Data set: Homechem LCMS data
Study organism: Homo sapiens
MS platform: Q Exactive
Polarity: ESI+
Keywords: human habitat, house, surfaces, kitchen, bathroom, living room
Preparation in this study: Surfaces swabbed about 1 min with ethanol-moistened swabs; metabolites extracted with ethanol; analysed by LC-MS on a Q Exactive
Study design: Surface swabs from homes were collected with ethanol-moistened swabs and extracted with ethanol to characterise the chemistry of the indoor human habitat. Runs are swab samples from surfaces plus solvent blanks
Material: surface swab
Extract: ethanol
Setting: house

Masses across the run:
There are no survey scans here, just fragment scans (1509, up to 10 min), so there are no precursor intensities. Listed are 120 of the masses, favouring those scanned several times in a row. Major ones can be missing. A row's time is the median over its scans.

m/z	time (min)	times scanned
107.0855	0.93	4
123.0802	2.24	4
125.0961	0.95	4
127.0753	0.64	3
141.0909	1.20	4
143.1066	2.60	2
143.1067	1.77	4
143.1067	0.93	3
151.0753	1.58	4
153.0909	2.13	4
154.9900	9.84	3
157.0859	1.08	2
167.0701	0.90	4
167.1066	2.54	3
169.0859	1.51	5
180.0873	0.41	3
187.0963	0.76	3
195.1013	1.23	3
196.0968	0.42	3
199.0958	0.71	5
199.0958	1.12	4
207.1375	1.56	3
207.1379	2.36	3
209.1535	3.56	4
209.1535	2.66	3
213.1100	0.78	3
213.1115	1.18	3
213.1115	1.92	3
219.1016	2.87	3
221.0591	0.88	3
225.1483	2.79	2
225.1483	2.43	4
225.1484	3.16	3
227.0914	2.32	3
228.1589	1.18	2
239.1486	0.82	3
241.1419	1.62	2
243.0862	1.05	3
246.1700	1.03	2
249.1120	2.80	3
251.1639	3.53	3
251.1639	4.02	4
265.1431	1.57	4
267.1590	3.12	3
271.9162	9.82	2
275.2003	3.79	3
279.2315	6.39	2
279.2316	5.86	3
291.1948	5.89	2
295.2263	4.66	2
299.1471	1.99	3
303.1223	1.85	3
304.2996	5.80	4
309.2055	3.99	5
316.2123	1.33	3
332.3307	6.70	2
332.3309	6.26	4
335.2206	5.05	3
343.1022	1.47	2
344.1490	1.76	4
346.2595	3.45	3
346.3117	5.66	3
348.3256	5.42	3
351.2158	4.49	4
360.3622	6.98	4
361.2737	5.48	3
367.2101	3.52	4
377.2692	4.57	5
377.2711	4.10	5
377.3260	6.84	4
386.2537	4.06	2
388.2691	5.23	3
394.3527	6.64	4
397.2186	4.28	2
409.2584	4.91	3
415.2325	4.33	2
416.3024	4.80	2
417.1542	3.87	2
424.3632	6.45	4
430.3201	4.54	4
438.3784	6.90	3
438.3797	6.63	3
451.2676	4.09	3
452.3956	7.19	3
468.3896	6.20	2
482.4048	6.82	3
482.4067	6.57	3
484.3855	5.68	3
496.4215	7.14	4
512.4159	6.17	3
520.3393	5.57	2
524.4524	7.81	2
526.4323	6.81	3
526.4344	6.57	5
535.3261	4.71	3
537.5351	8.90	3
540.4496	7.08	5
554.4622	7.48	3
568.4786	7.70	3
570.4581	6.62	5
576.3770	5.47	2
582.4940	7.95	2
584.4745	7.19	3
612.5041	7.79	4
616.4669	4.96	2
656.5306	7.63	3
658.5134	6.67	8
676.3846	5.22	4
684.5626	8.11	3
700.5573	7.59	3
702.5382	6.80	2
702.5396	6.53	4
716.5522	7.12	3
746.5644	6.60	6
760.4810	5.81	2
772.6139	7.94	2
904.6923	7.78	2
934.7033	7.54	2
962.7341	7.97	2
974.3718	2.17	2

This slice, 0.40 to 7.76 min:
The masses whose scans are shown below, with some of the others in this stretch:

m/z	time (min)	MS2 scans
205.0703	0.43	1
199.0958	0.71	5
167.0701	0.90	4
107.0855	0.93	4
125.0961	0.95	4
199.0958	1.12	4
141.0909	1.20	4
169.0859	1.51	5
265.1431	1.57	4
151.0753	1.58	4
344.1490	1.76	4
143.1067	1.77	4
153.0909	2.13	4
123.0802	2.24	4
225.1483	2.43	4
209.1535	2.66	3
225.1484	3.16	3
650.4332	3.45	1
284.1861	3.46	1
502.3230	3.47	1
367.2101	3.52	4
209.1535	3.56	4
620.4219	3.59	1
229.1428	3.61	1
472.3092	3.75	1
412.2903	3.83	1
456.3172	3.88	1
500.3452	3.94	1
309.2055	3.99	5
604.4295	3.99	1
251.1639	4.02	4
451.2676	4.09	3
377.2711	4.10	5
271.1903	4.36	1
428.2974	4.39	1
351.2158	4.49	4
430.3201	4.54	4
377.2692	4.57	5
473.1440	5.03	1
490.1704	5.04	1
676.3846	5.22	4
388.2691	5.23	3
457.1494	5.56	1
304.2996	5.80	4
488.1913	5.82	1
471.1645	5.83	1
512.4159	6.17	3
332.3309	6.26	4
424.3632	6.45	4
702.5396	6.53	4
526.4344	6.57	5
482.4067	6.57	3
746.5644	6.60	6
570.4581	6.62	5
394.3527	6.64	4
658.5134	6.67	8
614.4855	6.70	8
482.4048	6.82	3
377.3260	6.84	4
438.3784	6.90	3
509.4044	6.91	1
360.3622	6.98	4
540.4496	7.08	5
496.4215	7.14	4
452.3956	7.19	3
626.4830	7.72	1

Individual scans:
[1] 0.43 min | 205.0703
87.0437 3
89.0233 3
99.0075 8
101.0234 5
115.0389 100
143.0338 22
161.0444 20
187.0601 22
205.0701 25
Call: Composition C8H13O6+; not identified further.
Peak assignments:
- 205.0701 precursor
- 187.0601 C8H11O5+
- 161.0444 C6H9O5+
- 143.0338 C6H7O4+
- 115.0389 C5H7O3+
- 101.0234 C4H5O3+
- 99.0075 C4H3O3+

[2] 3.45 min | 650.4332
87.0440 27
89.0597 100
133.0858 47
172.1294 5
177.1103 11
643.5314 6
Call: Ion C29H64NO14+, likely [M+NH4]+ of C29H60O14; structure open.
Peak assignments:
- 133.0858 C6H13O3+
- 89.0597 C4H9O2+
- 87.0440 C4H7O2+

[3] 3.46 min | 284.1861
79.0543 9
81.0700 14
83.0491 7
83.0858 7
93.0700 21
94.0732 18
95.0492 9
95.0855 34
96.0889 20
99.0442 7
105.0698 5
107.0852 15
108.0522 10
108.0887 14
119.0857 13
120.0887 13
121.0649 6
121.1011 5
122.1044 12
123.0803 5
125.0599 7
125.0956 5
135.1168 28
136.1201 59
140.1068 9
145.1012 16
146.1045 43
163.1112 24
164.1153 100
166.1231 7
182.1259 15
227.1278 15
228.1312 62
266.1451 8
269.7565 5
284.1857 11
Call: Ion formula probably C15H26NO4+. This scan alone may not settle the call. Some main peaks are unassigned, so the spectrum may be mixed.

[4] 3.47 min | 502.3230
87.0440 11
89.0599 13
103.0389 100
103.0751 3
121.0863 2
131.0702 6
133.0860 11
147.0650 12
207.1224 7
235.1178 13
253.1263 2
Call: Ion C22H48NO11+, likely [M+NH4]+ of C22H44O11; structure open.
Peak assignments:
- 235.1178 C10H19O6+
- 207.1224 C9H19O5+
- 147.0650 C6H11O4+
- 133.0860 C6H13O3+
- 131.0702 C6H11O3+
- 103.0389 C4H7O3+
- 89.0599 C4H9O2+
- 87.0440 C4H7O2+
Ranked candidates for C22H44O11 [M+NH4]+:
- 34% CC(C)(C)OC(=O)COCCOCCOCCOCCOCCOCCOCCOCCO
- 6% COCCOCCOCCOCCOCCOCCOCCOCCOCC(=O)OC(C)C (in silico)
- 60% other

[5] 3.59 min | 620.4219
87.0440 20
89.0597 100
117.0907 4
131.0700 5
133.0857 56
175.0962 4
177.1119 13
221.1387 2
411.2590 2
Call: Ion C28H62NO13+, likely [M+NH4]+ of C28H58O13; structure open.
Peak assignments:
- 177.1119 C8H17O4+
- 133.0857 C6H13O3+
- 131.0700 C6H11O3+
- 89.0597 C4H9O2+
- 87.0440 C4H7O2+

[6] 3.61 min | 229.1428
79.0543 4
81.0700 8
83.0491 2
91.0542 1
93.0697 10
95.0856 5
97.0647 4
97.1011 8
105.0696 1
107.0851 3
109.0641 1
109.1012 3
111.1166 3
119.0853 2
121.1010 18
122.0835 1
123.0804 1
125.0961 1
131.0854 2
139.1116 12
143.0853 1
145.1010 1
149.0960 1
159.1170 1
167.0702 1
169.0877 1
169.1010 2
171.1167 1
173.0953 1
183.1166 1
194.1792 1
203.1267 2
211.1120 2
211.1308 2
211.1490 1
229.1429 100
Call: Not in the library, but it fragments like 10-Methoxy-10-oxodecanoic acid (COC(=O)CCCCCCCCC(=O)O) offset by +12.0000 = +C. Ion C12H21O4+, neutral C12H20O4. The formula is firmer than the structure.
Peak assignments:
- 229.1429 precursor
- 203.1267 C10H19O4+
- 149.0960 C10H13O+
- 143.0853 C11H11+
- 139.1116 C9H15O+
- 131.0854 C10H11+
- 121.1010 C9H13+
- 119.0853 C9H11+
- 111.1166 C8H15+
- 109.1012 C8H13+
- 109.0641 C7H9O+
- 107.0851 C8H11+
- 105.0696 C8H9+
- 97.1011 C7H13+
- 97.0647 C6H9O+
- 95.0856 C7H11+
- 93.0697 C7H9+
- 91.0542 C7H7+
- 83.0491 C5H7O+
- 81.0700 C6H9+
- 79.0543 C6H7+

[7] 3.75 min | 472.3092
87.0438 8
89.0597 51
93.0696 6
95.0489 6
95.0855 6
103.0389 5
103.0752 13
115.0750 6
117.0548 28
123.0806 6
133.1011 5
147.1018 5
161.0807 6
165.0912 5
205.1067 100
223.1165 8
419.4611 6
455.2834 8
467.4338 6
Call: Ion C21H46NO10+, likely [M+NH4]+ of C21H42O10; structure open.
Peak assignments:
- 455.2834 C21H43O10+
- 223.1165 C9H19O6+
- 205.1067 C9H17O5+
- 165.0912 C10H13O2+
- 161.0807 C7H13O4+
- 147.1018 C7H15O3+
- 133.1011 C10H13+
- 123.0806 C8H11O+
- 117.0548 C5H9O3+
- 115.0750 C6H11O2+
- 103.0752 C5H11O2+
- 103.0389 C4H7O3+
- 95.0855 C7H11+
- 95.0489 C6H7O+
- 93.0696 C7H9+
- 89.0597 C4H9O2+
- 87.0438 C4H7O2+

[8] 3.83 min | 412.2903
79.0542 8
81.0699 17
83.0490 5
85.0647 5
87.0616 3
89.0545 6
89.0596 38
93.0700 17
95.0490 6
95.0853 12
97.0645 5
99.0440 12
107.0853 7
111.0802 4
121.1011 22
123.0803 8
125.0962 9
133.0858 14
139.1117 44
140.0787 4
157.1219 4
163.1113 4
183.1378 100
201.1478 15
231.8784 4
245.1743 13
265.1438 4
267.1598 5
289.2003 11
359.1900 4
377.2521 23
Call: Ion C19H42NO8+, likely [M+NH4]+ of C19H38O8; structure open.
Peak assignments:
- 377.2521 C19H37O7+
- 201.1478 C11H21O3+
- 183.1378 C11H19O2+
- 139.1117 C9H15O+
- 133.0858 C6H13O3+
- 125.0962 C8H13O+
- 123.0803 C8H11O+
- 121.1011 C9H13+
- 111.0802 C7H11O+
- 107.0853 C8H11+
- 99.0440 C5H7O2+
- 97.0645 C6H9O+
- 95.0853 C7H11+
- 95.0490 C6H7O+
- 93.0700 C7H9+
- 89.0596 C4H9O2+
- 85.0647 C5H9O+
- 83.0490 C5H7O+
- 81.0699 C6H9+
- 79.0542 C6H7+

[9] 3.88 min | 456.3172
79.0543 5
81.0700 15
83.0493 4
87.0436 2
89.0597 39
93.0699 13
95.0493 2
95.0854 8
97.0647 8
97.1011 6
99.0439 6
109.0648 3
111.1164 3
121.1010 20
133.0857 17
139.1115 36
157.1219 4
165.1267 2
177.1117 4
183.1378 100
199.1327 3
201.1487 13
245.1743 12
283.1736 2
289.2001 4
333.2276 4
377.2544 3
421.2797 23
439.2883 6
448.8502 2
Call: Ion C21H46NO9+, likely [M+NH4]+ of C21H42O9; structure open.
Peak assignments:
- 439.2883 C21H43O9+
- 421.2797 C21H41O8+
- 245.1743 C13H25O4+
- 201.1487 C11H21O3+
- 183.1378 C11H19O2+
- 177.1117 C8H17O4+
- 139.1115 C9H15O+
- 133.0857 C6H13O3+
- 121.1010 C9H13+
- 99.0439 C5H7O2+
- 97.1011 C7H13+
- 97.0647 C6H9O+
- 95.0854 C7H11+
- 93.0699 C7H9+
- 89.0597 C4H9O2+
- 83.0493 C5H7O+
- 81.0700 C6H9+
- 79.0543 C6H7+
Ranked candidates for C21H42O9 [M+NH4]+:
- 7% O=C(CCCCCCCCO)OCCOCCOCCOCCOCCOCCO (in silico)
- 3% O=C(O)CCCCCCCCOCCOCCOCCOCCOCCOCCO (in silico)
- 90% other

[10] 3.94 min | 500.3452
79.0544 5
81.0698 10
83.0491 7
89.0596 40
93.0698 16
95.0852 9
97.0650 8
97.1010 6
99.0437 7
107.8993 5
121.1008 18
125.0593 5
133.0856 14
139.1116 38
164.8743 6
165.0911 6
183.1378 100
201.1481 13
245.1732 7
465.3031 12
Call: Ion C23H50NO10+, likely [M+NH4]+ of C23H46O10; structure open.
Peak assignments:
- 201.1481 C11H21O3+
- 183.1378 C11H19O2+
- 165.0911 C10H13O2+
- 139.1116 C9H15O+
- 133.0856 C6H13O3+
- 125.0593 C7H9O2+
- 121.1008 C9H13+
- 99.0437 C5H7O2+
- 97.1010 C7H13+
- 97.0650 C6H9O+
- 95.0852 C7H11+
- 93.0698 C7H9+
- 89.0596 C4H9O2+
- 83.0491 C5H7O+
- 81.0698 C6H9+
- 79.0544 C6H7+

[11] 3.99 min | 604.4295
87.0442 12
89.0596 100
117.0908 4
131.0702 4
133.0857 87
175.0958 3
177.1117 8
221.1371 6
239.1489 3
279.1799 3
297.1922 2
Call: Ion C28H62NO12+, likely [M+NH4]+ of C28H58O12; structure open.
Peak assignments:
- 177.1117 C8H17O4+
- 133.0857 C6H13O3+
- 131.0702 C6H11O3+
- 117.0908 C6H13O2+
- 89.0596 C4H9O2+
- 87.0442 C4H7O2+
Ranked candidates for C28H58O12 [M+NH4]+:
- 9% CC(CO)OCC(C)OCC(C)OCC(C)OCC(C)OCC(C)OCCOCCOCCOCCOCCO (in silico)
- 4% CC(O)COC(C)COC(C)COC(C)COC(C)COC(C)COCCOCCOCCOCCOCCO (in silico)
- 87% other

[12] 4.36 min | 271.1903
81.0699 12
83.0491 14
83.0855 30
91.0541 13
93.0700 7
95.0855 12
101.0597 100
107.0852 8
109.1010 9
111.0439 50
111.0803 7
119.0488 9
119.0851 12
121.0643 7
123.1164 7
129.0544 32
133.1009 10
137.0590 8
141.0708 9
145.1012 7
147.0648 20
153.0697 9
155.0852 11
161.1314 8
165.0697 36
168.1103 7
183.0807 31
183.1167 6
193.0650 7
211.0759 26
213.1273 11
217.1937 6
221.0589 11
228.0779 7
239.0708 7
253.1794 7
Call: Composition C15H27O4+; not identified further.
Peak assignments:
- 253.1794 C15H25O3+
- 183.1167 C14H15+
- 161.1314 C12H17+
- 155.0852 C12H11+
- 147.0648 C6H11O4+
- 145.1012 C11H13+
- 137.0590 C8H9O2+
- 133.1009 C10H13+
- 129.0544 C6H9O3+
- 123.1164 C9H15+
- 121.0643 C8H9O+
- 119.0851 C9H11+
- 119.0488 C8H7O+
- 111.0803 C7H11O+
- 111.0439 C6H7O2+
- 109.1010 C8H13+
- 107.0852 C8H11+
- 101.0597 C5H9O2+
- 95.0855 C7H11+
- 93.0700 C7H9+
- 91.0541 C7H7+
- 83.0855 C6H11+
- 83.0491 C5H7O+
- 81.0699 C6H9+
Ranked candidates for C15H26O4 [M+H]+:
- 13% 6-[(Z)-non-3-enoxy]-6-oxohexanoic acid, CCCCCC=CCCOC(=O)CCCCC(=O)O
- 87% other

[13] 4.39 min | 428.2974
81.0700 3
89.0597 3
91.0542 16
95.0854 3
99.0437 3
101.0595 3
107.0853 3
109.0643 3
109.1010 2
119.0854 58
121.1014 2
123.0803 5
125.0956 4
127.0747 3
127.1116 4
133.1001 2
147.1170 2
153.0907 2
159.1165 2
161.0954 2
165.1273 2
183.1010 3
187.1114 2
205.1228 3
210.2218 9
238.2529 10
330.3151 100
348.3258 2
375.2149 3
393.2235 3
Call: By mass alone: 119.0854 C9H11+, 91.0542 C7H7+. Often a marker: 91.0542 (benzyl or tropylium); isomers are possible.

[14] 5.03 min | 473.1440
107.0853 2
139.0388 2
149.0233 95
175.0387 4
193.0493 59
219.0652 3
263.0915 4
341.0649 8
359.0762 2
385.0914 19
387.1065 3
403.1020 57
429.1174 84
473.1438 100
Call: Composition C24H25O10+; not identified further.
Peak assignments:
- 473.1438 precursor
- 429.1174 C22H21O9+
- 403.1020 C20H19O9+
- 385.0914 C20H17O8+
- 341.0649 C18H13O7+
- 193.0493 C10H9O4+
- 175.0387 C10H7O3+
- 149.0233 C8H5O3+

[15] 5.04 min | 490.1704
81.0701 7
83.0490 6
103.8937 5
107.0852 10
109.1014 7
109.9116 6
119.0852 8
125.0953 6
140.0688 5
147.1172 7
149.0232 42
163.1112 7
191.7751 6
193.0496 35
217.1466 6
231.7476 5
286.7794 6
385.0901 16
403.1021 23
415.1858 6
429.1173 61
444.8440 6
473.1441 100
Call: Tentatively O=C1OCCOCCOC(=O)c2ccc(cc2)C(=O)OCCOCCOC(=O)c2ccc1cc2 or a related isomer (C24H24O10, [M+NH4]+).
Peak assignments:
- 473.1441 C24H25O10+
- 429.1173 C22H21O9+
- 403.1021 C20H19O9+
- 385.0901 C20H17O8+
- 193.0496 C10H9O4+
- 163.1112 C11H15O+
- 149.0232 C8H5O3+
- 147.1172 C11H15+
- 125.0953 C8H13O+
- 119.0852 C9H11+
- 109.1014 C8H13+
- 107.0852 C8H11+
- 83.0490 C5H7O+
- 81.0701 C6H9+
Ranked candidates for C24H24O10 [M+NH4]+:
- 26% O=C1OCCOCCOC(=O)c2ccc(cc2)C(=O)OCCOCCOC(=O)c2ccc1cc2
- 4% O=C1OCCOCCOC(=O)c2cccc(c2)C(=O)OCCOCCOC(=O)c2cccc1c2
- 70% other

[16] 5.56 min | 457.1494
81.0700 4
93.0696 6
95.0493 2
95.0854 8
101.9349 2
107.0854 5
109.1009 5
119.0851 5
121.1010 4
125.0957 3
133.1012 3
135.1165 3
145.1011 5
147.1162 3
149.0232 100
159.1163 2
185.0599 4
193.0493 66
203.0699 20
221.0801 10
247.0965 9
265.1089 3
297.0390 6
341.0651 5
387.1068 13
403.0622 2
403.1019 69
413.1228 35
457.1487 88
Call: Tentative formulas, best first: C24H25O9+ 0.85. Assuming C24H25O9+: fragment formulas: 413.1228 C22H21O8+, 403.1019 C20H19O9+, 387.1068 C20H19O8+, 341.0651 C18H13O7+, 297.0390 C16H9O6+, 247.0965 C14H15O4+, 221.0801 C12H13O4+, 203.0699 C12H11O3+, 193.0493 C10H9O4+, 185.0599 C12H9O2+, 149.0232 C8H5O3+, 145.1011 C11H13+, 121.1010 C9H13+, 119.0851 C9H11+, 109.1009 C8H13+, 107.0854 C8H11+, 95.0854 C7H11+, 93.0696 C7H9+, 81.0700 C6H9+.

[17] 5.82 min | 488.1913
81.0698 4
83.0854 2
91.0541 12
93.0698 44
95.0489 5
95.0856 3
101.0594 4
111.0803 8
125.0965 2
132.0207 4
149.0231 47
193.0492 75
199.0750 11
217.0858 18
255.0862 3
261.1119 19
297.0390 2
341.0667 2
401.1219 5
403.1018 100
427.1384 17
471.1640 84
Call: Ion C25H30NO9+, likely [M+NH4]+ of C25H26O9; structure open.
Peak assignments:
- 471.1640 C25H27O9+
- 427.1384 C23H23O8+
- 403.1018 C20H19O9+
- 401.1219 C21H21O8+
- 261.1119 C15H17O4+
- 217.0858 C13H13O3+
- 199.0750 C13H11O2+
- 193.0492 C10H9O4+
- 149.0231 C8H5O3+
- 111.0803 C7H11O+
- 95.0489 C6H7O+
- 93.0698 C7H9+
- 91.0541 C7H7+
- 81.0698 C6H9+
Ranked candidates for C25H26O9 [M+NH4]+:
- 14% O=C1OCCCCCOC(=O)c2ccc(cc2)C(=O)OCCOCCOC(=O)c2ccc1cc2 (in silico)
- 86% other

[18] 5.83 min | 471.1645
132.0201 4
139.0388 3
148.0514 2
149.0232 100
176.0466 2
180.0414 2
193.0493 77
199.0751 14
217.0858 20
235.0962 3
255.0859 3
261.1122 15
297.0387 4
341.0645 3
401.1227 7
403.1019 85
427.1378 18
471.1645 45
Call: Comes out with scan 17, and the two masses fit one molecule, C25H26O9, as [M+NH4]+ there and [M+H]+ here. So this ion is probably C25H27O9+.
Peak assignments:
- 471.1645 precursor
- 427.1378 C23H23O8+
- 403.1019 C20H19O9+
- 401.1227 C21H21O8+
- 261.1122 C15H17O4+
- 217.0858 C13H13O3+
- 199.0751 C13H11O2+
- 193.0493 C10H9O4+
- 149.0232 C8H5O3+

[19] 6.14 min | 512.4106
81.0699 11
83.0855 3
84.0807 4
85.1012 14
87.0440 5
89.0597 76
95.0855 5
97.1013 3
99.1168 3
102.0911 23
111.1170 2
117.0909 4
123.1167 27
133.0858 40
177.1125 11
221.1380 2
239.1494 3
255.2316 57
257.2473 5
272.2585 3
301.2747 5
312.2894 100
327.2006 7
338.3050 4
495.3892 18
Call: By mass alone: 133.0858 C6H13O3+, 123.1167 C9H15+, 102.0911 C5H12NO+, 89.0597 C4H9O2+, 85.1012 C6H13+, 81.0699 C6H9+. Often a marker: 133.0858 (polyethylene glycol unit), 89.0597 (polyethylene glycol unit); isomers are possible.

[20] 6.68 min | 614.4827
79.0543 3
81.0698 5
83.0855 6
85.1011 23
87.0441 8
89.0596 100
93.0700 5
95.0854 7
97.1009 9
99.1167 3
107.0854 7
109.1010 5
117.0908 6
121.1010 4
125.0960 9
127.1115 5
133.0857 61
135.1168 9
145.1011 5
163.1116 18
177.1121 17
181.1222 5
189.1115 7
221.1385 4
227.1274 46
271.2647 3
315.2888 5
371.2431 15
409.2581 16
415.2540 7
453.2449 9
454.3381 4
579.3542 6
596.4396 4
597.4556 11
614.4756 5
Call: Ion C31H68NO10+, likely [M+NH4]+ of C31H64O10; structure open.
Peak assignments:
- 597.4556 C31H65O10+
- 454.3381 C22H48NO8+
- 415.2540 C18H39O10+
- 315.2888 C19H39O3+
- 227.1274 C12H19O4+
- 189.1115 C9H17O4+
- 181.1222 C11H17O2+
- 177.1121 C8H17O4+
- 163.1116 C11H15O+
- 145.1011 C11H13+
- 135.1168 C10H15+
- 133.0857 C6H13O3+
- 127.1115 C8H15O+
- 125.0960 C8H13O+
- 117.0908 C6H13O2+
- 109.1010 C8H13+
- 107.0854 C8H11+
- 97.1009 C7H13+
- 95.0854 C7H11+
- 93.0700 C7H9+
- 89.0596 C4H9O2+
- 87.0441 C4H7O2+
- 85.1011 C6H13+
- 83.0855 C6H11+
- 81.0698 C6H9+

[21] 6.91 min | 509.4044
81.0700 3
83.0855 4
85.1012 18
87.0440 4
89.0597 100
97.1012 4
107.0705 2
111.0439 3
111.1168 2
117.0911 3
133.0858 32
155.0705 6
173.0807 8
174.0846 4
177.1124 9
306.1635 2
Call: Composition C27H57O8+; not identified further.
Peak assignments:
- 173.0807 C8H13O4+
- 155.0705 C8H11O3+
- 85.1012 C6H13+

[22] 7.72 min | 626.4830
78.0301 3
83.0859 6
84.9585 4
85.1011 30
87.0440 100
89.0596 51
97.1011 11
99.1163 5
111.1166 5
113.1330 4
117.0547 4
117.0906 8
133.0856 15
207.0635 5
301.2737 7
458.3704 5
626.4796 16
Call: Ion C32H68NO10+, likely [M+NH4]+ of C32H64O10; structure open.
Peak assignments:
- 626.4796 precursor
- 301.2737 C18H37O3+
- 133.0856 C6H13O3+
- 117.0906 C6H13O2+
- 117.0547 C5H9O3+
- 113.1330 C8H17+
- 111.1166 C8H15+
- 99.1163 C7H15+
- 97.1011 C7H13+
- 89.0596 C4H9O2+
- 87.0440 C4H7O2+
- 85.1011 C6H13+
- 83.0859 C6H11+
Ranked candidates for C32H64O10 [M+NH4]+:
- 5% C=COCCOCCOCCOCCOCCOCCOCCOCCOCCOCCCCCCCCCCCC
- 5% CCCCCCCCCCCCCCOCCOCCOCCOCCOCCOCCOCCOCCOC(C)=O (in silico)
- 90% other

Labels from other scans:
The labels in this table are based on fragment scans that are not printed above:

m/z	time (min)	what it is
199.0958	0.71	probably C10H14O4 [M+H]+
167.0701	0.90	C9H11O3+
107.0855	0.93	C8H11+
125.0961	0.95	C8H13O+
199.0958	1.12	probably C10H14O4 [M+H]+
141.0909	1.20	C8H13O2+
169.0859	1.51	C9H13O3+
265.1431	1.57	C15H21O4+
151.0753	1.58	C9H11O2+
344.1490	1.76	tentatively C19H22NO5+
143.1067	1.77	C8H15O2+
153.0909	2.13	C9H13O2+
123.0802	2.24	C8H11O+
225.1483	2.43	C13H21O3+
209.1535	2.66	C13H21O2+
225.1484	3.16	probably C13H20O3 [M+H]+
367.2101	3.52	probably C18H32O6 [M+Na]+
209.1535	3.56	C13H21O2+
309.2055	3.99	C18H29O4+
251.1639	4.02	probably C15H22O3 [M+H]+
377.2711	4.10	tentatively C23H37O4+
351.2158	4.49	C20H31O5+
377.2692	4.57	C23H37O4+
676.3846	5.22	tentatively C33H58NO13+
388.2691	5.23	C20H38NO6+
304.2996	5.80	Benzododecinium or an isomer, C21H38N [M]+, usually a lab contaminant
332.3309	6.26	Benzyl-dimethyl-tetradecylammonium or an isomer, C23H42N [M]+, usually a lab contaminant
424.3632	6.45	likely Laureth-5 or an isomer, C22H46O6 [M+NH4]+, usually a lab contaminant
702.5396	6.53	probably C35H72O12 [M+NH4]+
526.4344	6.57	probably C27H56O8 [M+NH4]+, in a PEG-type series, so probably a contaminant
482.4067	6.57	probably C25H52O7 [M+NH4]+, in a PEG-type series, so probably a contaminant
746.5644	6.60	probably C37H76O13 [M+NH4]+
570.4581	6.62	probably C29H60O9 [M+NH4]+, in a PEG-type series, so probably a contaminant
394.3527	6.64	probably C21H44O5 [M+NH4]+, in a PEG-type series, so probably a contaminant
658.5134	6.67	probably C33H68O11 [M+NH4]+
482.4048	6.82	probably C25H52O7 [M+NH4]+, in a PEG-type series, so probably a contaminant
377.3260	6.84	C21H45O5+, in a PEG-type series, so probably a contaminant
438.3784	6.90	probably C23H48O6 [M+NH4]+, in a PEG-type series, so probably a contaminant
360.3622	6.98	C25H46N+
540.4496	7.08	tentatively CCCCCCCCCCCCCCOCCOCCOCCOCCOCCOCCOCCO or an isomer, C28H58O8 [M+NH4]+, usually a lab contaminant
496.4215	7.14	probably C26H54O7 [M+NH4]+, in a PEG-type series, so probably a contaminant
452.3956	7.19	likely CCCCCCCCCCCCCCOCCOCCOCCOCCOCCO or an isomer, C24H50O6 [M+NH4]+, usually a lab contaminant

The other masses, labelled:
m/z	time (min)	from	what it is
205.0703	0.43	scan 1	C8H13O6+
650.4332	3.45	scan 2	probably C29H60O14 [M+NH4]+
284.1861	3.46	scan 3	tentatively C15H26NO4+ (the spectrum may be mixed)
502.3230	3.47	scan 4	probably C22H44O11 [M+NH4]+
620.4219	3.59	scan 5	probably C28H58O13 [M+NH4]+, in a PEG-type series, so probably a contaminant
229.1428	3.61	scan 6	C12H21O4+
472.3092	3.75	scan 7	probably C21H42O10 [M+NH4]+
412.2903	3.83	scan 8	probably C19H38O8 [M+NH4]+
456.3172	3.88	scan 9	probably C21H42O9 [M+NH4]+
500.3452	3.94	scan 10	probably C23H46O10 [M+NH4]+
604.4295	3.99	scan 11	probably C28H58O12 [M+NH4]+
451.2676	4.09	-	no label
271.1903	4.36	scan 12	C15H27O4+
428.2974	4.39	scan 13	no label
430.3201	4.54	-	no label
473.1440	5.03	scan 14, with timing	probably [M+H]+ of the molecule that gives 490.1704 (C24H24O10), usually a lab contaminant
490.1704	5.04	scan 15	tentatively O=C1OCCOCCOC(=O)c2ccc(cc2)C(=O)OCCOCCOC(=O)c2ccc1cc2 or an isomer, C24H24O10 [M+NH4]+, usually a lab contaminant
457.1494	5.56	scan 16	no label
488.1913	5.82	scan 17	probably C25H26O9 [M+NH4]+
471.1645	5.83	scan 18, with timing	probably [M+H]+ of the molecule that gives 488.1913 (C25H26O9)
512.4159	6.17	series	probably an ethoxylated polymer, one of a series 44.026 Da apart in neutral mass
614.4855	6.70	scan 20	probably C31H64O10 [M+NH4]+
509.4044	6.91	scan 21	C27H57O8+, in a PEG-type series, so probably a contaminant
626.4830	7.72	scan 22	probably C32H64O10 [M+NH4]+

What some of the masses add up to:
- At 5.04 min, 2 masses probably come from one molecule, tentatively O=C1OCCOCCOC(=O)c2ccc(cc2)C(=O)OCCOCCOC(=O)c2ccc1cc2 or an isomer (C24H24O10), usually a lab contaminant: 490.1704 [M+NH4]+ and 473.1440 [M+H]+.
- At 5.82 min, 2 masses probably come from one molecule, C25H26O9: 488.1913 [M+NH4]+ and 471.1645 [M+H]+.